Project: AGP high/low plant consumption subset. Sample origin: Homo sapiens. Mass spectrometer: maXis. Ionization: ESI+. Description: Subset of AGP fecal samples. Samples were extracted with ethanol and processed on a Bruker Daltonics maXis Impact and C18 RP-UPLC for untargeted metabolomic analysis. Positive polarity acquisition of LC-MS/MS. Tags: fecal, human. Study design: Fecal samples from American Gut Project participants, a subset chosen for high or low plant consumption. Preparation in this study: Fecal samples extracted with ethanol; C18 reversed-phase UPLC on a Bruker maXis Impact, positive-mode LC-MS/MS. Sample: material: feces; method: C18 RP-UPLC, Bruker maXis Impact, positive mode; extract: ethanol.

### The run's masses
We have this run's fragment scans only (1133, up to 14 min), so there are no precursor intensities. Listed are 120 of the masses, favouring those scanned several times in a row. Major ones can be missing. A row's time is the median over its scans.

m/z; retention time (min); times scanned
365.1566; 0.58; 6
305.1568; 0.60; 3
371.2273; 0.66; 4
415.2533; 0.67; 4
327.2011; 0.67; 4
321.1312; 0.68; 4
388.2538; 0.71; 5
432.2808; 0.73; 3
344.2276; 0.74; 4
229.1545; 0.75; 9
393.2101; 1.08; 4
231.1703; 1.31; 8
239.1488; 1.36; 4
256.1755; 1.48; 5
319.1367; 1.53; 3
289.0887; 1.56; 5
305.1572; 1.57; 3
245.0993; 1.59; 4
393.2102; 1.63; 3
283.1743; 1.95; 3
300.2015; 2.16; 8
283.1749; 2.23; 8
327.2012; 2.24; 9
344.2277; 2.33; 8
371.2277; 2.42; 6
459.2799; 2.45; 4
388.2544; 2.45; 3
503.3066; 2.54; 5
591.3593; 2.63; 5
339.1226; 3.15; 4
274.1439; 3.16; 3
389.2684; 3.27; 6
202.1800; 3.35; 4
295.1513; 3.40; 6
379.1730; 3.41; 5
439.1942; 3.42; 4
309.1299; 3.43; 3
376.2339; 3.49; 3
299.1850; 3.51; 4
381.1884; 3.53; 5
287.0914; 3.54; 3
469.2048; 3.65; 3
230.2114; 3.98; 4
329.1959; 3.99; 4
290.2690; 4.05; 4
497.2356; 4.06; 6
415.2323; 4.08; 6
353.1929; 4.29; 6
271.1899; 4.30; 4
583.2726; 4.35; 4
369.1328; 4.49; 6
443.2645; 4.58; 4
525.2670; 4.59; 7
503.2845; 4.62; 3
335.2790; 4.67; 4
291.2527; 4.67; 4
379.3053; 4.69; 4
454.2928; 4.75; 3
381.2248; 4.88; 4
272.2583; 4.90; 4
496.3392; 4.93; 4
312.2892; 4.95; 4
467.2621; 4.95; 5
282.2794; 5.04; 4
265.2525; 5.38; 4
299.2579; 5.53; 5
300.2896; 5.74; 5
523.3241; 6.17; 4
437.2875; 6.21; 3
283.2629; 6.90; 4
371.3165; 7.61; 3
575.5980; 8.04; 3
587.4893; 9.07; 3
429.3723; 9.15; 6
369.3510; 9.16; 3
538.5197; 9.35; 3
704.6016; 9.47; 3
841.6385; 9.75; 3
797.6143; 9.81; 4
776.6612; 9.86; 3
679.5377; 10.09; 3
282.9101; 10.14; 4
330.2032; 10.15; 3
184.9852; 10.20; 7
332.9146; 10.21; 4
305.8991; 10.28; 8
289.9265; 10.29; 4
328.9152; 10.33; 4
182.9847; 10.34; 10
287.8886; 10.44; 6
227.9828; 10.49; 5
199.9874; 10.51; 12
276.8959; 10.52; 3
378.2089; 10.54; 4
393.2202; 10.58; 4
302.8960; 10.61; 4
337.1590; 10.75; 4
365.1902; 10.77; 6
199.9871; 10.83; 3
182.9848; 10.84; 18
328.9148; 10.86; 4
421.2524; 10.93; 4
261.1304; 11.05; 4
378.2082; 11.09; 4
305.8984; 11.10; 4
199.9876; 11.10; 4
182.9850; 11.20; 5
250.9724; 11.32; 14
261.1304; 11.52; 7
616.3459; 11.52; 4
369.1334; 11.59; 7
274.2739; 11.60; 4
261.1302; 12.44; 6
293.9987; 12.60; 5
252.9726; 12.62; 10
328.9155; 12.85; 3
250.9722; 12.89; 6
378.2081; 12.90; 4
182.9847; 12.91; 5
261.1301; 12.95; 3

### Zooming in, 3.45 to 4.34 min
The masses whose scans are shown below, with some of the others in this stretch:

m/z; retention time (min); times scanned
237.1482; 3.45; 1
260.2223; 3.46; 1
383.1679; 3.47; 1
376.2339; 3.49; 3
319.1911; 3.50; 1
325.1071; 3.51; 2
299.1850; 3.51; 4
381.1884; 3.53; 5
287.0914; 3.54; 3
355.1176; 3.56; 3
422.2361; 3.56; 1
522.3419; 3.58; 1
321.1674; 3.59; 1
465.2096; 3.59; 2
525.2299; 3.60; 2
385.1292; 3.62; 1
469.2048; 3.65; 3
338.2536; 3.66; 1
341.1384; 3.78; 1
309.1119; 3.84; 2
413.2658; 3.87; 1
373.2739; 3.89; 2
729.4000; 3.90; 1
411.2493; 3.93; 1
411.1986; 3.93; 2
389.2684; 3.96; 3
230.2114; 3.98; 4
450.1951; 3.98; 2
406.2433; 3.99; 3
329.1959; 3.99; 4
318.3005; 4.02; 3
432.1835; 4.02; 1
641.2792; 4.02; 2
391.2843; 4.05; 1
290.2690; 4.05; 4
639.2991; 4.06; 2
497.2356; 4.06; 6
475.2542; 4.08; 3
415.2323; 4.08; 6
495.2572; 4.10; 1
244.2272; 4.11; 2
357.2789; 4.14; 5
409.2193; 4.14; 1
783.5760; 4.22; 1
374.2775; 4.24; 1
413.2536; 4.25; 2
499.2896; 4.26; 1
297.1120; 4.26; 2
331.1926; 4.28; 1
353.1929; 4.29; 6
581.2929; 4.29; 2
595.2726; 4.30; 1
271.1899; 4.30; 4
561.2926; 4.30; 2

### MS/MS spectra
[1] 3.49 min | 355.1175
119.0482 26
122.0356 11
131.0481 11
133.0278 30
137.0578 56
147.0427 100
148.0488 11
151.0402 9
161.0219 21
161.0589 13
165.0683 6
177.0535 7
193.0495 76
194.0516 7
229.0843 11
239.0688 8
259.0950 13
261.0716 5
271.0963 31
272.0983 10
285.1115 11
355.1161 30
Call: Ion C20H19O6+, likely [M+H]+ of C20H18O6; structure open.
Peak assignments: 119.0482: C8H7O+; 122.0356: C7H6O2+•; 131.0481: C9H7O+; 133.0278: C8H5O2+; 147.0427: C9H7O2+; 161.0219: C9H5O3+; 161.0589: C10H9O2+; 165.0683: C13H9+; 177.0535: C10H9O3+; 193.0495: C10H9O4+; 229.0843: C14H13O3+; 239.0688: C15H11O3+; 259.0950: C15H15O4+ (loss of C5H4O2); 271.0963: C16H15O4+ (loss of C4H4O2); 285.1115: C17H17O4+ (loss of C3H2O2); 355.1161: C20H19O6+ precursor

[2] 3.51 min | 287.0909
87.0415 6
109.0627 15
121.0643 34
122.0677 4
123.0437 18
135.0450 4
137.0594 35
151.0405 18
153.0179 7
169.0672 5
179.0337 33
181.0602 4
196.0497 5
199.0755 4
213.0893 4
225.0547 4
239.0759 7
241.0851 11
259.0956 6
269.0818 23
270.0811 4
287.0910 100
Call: Ion C16H15O5+, likely [M+H]+ of C16H14O5; structure open.
Structure candidates for C16H14O5 [M+H]+, most likely first: 2,3-dihydrobiochanin A, COc1ccc(C2COc3cc(O)cc(O)c3C2=O)cc1 47%; something else 53%
Peak assignments: 121.0643: C8H9O+; 123.0437: C7H7O2+; 137.0594: C8H9O2+; 153.0179: C7H5O4+; 179.0337: C9H7O4+; 199.0755: C13H11O2+ (loss of C3H4O3); 213.0893: C14H13O2+ (loss of C2H2O3); 225.0547: C14H9O3+ (loss of C2H6O2); 241.0851: C15H13O3+ (loss of CH2O2); 259.0956: C15H15O4+ (loss of CO); 287.0910: C16H15O5+ precursor

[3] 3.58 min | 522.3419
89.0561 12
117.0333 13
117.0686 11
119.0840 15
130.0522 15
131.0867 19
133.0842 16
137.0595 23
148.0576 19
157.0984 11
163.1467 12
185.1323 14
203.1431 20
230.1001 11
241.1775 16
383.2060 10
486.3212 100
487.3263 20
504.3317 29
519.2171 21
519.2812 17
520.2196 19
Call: Best ion formula, uncertain: C29H48NO7+.
Peak assignments: 117.0333: C8H5O+; 117.0686: C9H9+; 137.0595: C8H9O2+; 163.1467: C12H19+; 185.1323: C14H17+; 203.1431: C14H19O+; 383.2060: C20H31O7+; 486.3212: C29H44NO5+ (loss of 2 H2O); 504.3317: C29H46NO6+ (loss of H2O)

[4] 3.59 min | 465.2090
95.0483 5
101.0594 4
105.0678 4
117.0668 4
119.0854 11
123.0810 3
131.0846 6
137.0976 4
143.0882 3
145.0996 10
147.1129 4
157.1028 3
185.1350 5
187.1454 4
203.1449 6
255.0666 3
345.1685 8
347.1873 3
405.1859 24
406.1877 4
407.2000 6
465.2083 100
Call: Composition C22H34NaO9+; not identified further.
Peak assignments: 95.0483: C6H7O+; 101.0594: C5H9O2+; 119.0854: C9H11+; 131.0846: C10H11+; 345.1685: C20H25O5+; 405.1859: C20H30NaO7+ (loss of C2H4O2); 465.2083: C22H34NaO9+ precursor

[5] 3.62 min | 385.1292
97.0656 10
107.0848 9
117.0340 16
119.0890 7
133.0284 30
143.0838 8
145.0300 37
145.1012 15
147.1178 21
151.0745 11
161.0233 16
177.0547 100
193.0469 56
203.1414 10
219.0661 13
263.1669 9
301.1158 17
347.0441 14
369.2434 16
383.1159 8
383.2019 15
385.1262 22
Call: Small ions: 145.1012 C11H13+, 107.0848 C8H11+.

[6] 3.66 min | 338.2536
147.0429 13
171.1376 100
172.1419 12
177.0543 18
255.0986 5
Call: Tentative formulas, best first: C16H36NO6+, score 0.65. Top candidate: [M+NH4]+ of C16H32O6.

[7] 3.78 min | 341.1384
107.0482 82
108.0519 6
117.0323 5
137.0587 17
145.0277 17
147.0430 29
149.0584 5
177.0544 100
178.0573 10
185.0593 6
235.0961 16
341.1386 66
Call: Tentatively COc1cc(C=CC(=O)CC(=O)CCc2ccc(O)cc2)ccc1O (C20H20O5, [M+H]+).
Structure candidates for C20H20O5 [M+H]+, most likely first: COc1cc(C=CC(=O)CC(=O)CCc2ccc(O)cc2)ccc1O 53%; something else 47%
Peak assignments: 107.0482: C7H7O+; 117.0323: C8H5O+; 137.0587: C8H9O2+; 145.0277: C9H5O2+; 147.0430: C9H7O2+; 149.0584: C9H9O2+; 177.0544: C10H9O3+; 185.0593: C12H9O2+; 235.0961: C13H15O4+; 341.1386: C20H21O5+ precursor

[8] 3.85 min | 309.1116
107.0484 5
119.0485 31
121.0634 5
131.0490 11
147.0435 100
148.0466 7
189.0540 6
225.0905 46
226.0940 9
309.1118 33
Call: [M+H]+, C19H16O4, O=C(C=Cc1ccc(O)cc1)CC(=O)C=Cc1ccc(O)cc1, Bisdemethoxycurcumin [level 2].
Peak assignments: 107.0484: C7H7O+; 119.0485: C8H7O+ from *C=Cc1ccc(O)cc1; 121.0634: C8H9O+ from *C=Cc1ccc(O)cc1; 131.0490: C9H7O+; 147.0435: C9H7O2+ coumaroyl acylium; 189.0540: C11H9O3+ from *C(=O)CC(=O)C=Cc1ccc(O)cc1; 225.0905: C15H13O2+ (loss of C4H4O2); 309.1118: C19H17O4+ precursor

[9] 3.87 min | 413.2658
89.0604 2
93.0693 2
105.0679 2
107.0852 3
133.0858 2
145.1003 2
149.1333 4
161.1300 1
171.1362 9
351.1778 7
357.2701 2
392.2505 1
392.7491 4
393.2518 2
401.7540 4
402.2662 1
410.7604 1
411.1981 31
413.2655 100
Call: Composition C24H38NaO4+; not identified further. A better scan would help confirm this.

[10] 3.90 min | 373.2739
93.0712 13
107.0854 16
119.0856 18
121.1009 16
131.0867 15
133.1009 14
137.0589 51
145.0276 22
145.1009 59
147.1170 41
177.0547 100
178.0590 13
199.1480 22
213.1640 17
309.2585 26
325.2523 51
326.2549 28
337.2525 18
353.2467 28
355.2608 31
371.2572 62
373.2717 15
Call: Composition C24H37O3+; not identified further.
Structure candidates for C24H38O4 [M+H-H2O]+, most likely first: 12-Ketolithocholic acid, CC(CCC(=O)O)C1CCC2C3CCC4CC(O)CCC4(C)C3CC(=O)C12C 15%; 7beta-Hydroxy-12-oxo-5beta-cholan-24-oic Acid, CC(CCC(=O)O)C1CCC2C3C(O)CC4CCCCC4(C)C3CC(=O)C12C 3%; something else 82%
Peak assignments: 107.0854: C8H11+; 119.0856: C9H11+; 121.1009: C9H13+; 133.1009: C10H13+; 137.0589: C8H9O2+; 145.0276: C9H5O2+; 145.1009: C11H13+; 147.1170: C11H15+; 177.0547: C10H9O3+; 199.1480: C15H19+; 325.2523: C23H33O+ (loss of CH4O2); 337.2525: C24H33O+ (loss of 2 H2O); 355.2608: C24H35O2+ (loss of H2O); 373.2717: C24H37O3+ precursor

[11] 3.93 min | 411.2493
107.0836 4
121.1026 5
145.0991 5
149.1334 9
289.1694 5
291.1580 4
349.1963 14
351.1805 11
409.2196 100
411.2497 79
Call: Best ion formula, uncertain: C24H36NaO4+. A better scan would help confirm this.

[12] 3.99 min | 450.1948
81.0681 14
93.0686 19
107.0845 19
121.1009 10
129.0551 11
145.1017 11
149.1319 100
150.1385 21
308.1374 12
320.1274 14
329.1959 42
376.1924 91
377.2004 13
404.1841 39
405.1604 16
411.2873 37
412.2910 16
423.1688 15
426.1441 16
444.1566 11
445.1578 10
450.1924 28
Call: Mass differences fit C2H2O3 to 376.1924. Small ions: 149.1319 C11H17+, 121.1009 C9H13+.

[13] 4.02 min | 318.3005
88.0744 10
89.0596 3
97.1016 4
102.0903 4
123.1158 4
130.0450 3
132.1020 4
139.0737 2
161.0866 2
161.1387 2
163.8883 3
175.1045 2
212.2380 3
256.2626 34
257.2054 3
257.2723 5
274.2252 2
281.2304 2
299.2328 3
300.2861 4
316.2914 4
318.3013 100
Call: Small ions: 132.1020 C6H14NO2+, 89.0596 C4H9O2+.

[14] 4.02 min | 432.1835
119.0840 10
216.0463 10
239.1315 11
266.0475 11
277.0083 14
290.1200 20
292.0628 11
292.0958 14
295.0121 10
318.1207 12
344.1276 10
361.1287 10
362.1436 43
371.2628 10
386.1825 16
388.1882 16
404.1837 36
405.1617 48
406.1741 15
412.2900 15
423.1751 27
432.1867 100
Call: Unassigned.

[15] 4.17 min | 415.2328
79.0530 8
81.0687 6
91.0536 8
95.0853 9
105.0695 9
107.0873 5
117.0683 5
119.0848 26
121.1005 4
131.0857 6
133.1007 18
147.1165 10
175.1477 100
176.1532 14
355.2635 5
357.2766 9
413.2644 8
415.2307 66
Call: Ion C21H35O8+, likely [M+H]+ of C21H34O8; structure open.
Structure candidates for C21H34O8 [M+H]+, most likely first: CC(=O)OC(C)C=CC1=C(C)CC(OC2OC(CO)C(O)C(O)C2O)CC1(C)C (in silico) 11%; something else 89%
Peak assignments: 79.0530: C6H7+; 81.0687: C6H9+; 91.0536: C7H7+; 95.0853: C7H11+; 105.0695: C8H9+; 119.0848: C9H11+; 121.1005: C9H13+; 131.0857: C10H11+; 133.1007: C10H13+; 147.1165: C11H15+; 175.1477: C13H19+; 415.2307: C21H35O8+ precursor

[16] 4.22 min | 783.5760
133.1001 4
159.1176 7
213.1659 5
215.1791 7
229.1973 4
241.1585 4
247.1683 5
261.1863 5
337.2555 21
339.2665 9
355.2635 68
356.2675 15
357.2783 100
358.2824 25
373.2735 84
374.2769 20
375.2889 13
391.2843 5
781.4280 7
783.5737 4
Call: [M+H]+ of C48H78O8; a weak lead is CC(CCC(=O)O)C1CCC2C3C(O)CC4CC(OC(=O)CCC(C)C5CCC6C7C(O)CC8CC(O)CCC8(C)C7CC(O)C56C)CCC4(C)C3CCC12C or something close to it.
Structure candidates for C48H78O8 [M+H]+, most likely first: CC(CCC(=O)O)C1CCC2C3C(O)CC4CC(OC(=O)CCC(C)C5CCC6C7C(O)CC8CC(O)CCC8(C)C7CC(O)C56C)CCC4(C)C3CCC12C 38%; CC(CCC(=O)OC1CCC2(C)C(C1)CC(O)C1C2CC(O)C2(C)C(C(C)CCC(=O)O)CCC12)C1CCC2C3CCC4CC(O)CCC4(C)C3CC(O)C12C 10%; CC(CCC(=O)OC1CCC2(C)C(C1)CC(O)C1C2CC(O)C2(C)C(C(C)CCC(=O)O)CCC12)C1CCC2C3C(O)CC4CC(O)CCC4(C)C3CCC12C 7%; something else 45%
Peak assignments: 133.1001: C10H13+; 215.1791: C16H23+; 241.1585: C17H21O+; 247.1683: C16H23O2+; 339.2665: C24H35O+; 357.2783: C24H37O2+; 373.2735: C24H37O3+; 375.2889: C24H39O3+; 783.5737: C48H79O8+ precursor

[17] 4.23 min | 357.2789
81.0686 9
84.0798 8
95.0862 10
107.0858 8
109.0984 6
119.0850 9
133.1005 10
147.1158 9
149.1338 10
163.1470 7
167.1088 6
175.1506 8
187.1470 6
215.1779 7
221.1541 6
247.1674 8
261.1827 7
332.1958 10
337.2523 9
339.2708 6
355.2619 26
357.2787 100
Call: Small ions: 163.1470 C12H19+, 147.1158 C11H15+, 133.1005 C10H13+, 119.0850 C9H11+, 84.0798 C5H10N+.

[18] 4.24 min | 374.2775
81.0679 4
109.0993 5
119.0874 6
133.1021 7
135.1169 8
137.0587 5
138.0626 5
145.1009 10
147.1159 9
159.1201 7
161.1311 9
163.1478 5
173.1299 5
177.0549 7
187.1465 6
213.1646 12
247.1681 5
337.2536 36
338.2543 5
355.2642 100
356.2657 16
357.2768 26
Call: Best ion formula, uncertain: C24H37O3+. What was isolated is the M+1 isotope of that ion.

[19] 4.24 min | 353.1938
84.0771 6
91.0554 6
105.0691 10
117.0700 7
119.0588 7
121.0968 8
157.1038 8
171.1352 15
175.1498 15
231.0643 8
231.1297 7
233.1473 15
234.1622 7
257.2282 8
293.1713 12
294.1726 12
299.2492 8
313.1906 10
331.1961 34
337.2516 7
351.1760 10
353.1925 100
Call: Best ion formula, uncertain: C17H30NaO6+. A better scan would help confirm this.

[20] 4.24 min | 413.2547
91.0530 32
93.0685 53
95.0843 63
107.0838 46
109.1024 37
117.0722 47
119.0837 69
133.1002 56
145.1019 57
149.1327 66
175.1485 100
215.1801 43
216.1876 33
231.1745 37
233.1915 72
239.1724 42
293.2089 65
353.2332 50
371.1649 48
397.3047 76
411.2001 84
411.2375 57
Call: Mass differences fit C2H4O2 to 353.2332, C6H12O6 to 233.1915. Small ions: 133.1002 C10H13+.

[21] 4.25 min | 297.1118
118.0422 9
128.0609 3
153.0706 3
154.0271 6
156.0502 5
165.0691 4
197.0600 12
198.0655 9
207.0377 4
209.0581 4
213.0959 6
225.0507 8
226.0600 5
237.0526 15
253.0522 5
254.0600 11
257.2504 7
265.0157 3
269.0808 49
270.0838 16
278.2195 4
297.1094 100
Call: Ion C18H17O4+, likely [M+H]+ of C18H16O4; structure open.

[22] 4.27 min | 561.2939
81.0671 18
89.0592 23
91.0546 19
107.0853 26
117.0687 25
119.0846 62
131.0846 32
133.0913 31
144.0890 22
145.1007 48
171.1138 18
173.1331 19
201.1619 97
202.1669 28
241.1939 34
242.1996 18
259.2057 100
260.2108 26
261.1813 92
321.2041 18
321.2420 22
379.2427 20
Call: Small ions: 145.1007 C11H13+, 131.0846 C10H11+, 119.0846 C9H11+, 107.0853 C8H11+, 89.0592 C4H9O2+.

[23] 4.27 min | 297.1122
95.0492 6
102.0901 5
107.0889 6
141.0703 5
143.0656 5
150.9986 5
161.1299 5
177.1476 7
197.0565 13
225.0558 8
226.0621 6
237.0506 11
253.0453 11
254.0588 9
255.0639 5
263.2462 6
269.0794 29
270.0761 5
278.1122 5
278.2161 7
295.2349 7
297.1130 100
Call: Mass differences fit C2H4 to 269.0794, C3H6 to 255.0639. Small ions: 95.0492 C6H7O+.

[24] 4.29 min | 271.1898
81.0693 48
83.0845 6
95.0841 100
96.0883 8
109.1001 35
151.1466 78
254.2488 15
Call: Ion C15H27O4+, likely [M+H]+ of C15H26O4; structure open. A better scan would help confirm this.
Peak assignments: 81.0693: C6H9+; 83.0845: C6H11+; 109.1001: C8H13+; 151.1466: C11H19+

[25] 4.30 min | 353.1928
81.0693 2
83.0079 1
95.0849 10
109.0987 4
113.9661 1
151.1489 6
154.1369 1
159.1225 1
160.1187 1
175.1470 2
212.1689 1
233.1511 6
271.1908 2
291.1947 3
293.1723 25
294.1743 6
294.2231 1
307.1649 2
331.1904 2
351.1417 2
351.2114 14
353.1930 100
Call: Best ion formula, uncertain: C17H30NaO6+. A better scan would help confirm this.
Peak assignments: 81.0693: C6H9+; 95.0849: C7H11+; 175.1470: C13H19+; 233.1511: C13H22NaO2+; 293.1723: C15H26NaO4+ (loss of C2H4O2); 353.1930: C17H30NaO6+ precursor

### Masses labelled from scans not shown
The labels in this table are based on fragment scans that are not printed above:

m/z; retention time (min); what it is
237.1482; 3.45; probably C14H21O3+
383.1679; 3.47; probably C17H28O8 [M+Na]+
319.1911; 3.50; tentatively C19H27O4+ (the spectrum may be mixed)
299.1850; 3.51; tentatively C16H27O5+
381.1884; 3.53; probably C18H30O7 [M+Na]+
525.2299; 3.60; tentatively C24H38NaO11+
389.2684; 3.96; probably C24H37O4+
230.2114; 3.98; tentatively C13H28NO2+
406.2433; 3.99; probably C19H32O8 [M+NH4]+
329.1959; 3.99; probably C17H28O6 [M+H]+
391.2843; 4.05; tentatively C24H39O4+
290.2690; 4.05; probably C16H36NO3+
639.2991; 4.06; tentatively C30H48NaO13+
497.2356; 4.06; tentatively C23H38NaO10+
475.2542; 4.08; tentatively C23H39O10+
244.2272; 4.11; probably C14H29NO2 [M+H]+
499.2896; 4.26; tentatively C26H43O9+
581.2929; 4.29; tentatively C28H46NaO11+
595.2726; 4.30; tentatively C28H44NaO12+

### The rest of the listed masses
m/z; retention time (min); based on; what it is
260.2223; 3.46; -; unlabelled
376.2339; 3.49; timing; probably [M+NH4]+ of the molecule that gives 381.1884 (C18H30O7)
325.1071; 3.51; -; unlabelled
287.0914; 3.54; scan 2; probably C16H14O5 [M+H]+
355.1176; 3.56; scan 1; probably C20H18O6 [M+H]+
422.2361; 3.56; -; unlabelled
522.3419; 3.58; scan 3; tentatively C29H48NO7+
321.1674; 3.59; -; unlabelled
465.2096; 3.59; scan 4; C22H34NaO9+
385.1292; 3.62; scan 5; unlabelled
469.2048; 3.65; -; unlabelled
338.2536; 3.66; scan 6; unlabelled
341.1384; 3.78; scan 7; tentatively COc1cc(C=CC(=O)CC(=O)CCc2ccc(O)cc2)ccc1O, C20H20O5 [M+H]+
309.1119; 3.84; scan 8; putatively Bisdemethoxycurcumin, C19H16O4 [M+H]+
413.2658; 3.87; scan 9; probably C24H38NaO4+
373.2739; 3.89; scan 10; C24H37O3+
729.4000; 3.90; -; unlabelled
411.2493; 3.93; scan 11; tentatively C24H36NaO4+
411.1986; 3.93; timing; probably [M+Na]+ of the molecule that gives 406.2433 (C19H32O8)
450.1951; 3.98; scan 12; unlabelled
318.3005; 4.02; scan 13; unlabelled
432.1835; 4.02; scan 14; unlabelled
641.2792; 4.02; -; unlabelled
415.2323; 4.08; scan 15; probably C21H34O8 [M+H]+
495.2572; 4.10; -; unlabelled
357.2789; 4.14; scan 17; unlabelled
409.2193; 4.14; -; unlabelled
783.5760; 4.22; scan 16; tentatively CC(CCC(=O)O)C1CCC2C3C(O)CC4CC(OC(=O)CCC(C)C5CCC6C7C(O)CC8CC(O)CCC8(C)C7CC(O)C56C)CCC4(C)C3CCC12C or an isomer, C48H78O8 [M+H]+
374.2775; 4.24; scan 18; perhaps an isotope peak of C24H37O3+
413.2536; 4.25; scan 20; unlabelled
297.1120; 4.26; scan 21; probably C18H16O4 [M+H]+
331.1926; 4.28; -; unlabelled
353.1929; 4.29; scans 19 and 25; tentatively C17H30NaO6+
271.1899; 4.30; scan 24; probably C15H26O4 [M+H]+
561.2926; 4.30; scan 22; unlabelled

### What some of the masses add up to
- At 3.53 min, 2 masses probably come from one molecule, C18H30O7: 381.1884 [M+Na]+ and 376.2339 [M+NH4]+.
- At 3.99 min, 2 masses probably come from one molecule, C19H32O8: 406.2433 [M+NH4]+ and 411.1986 [M+Na]+.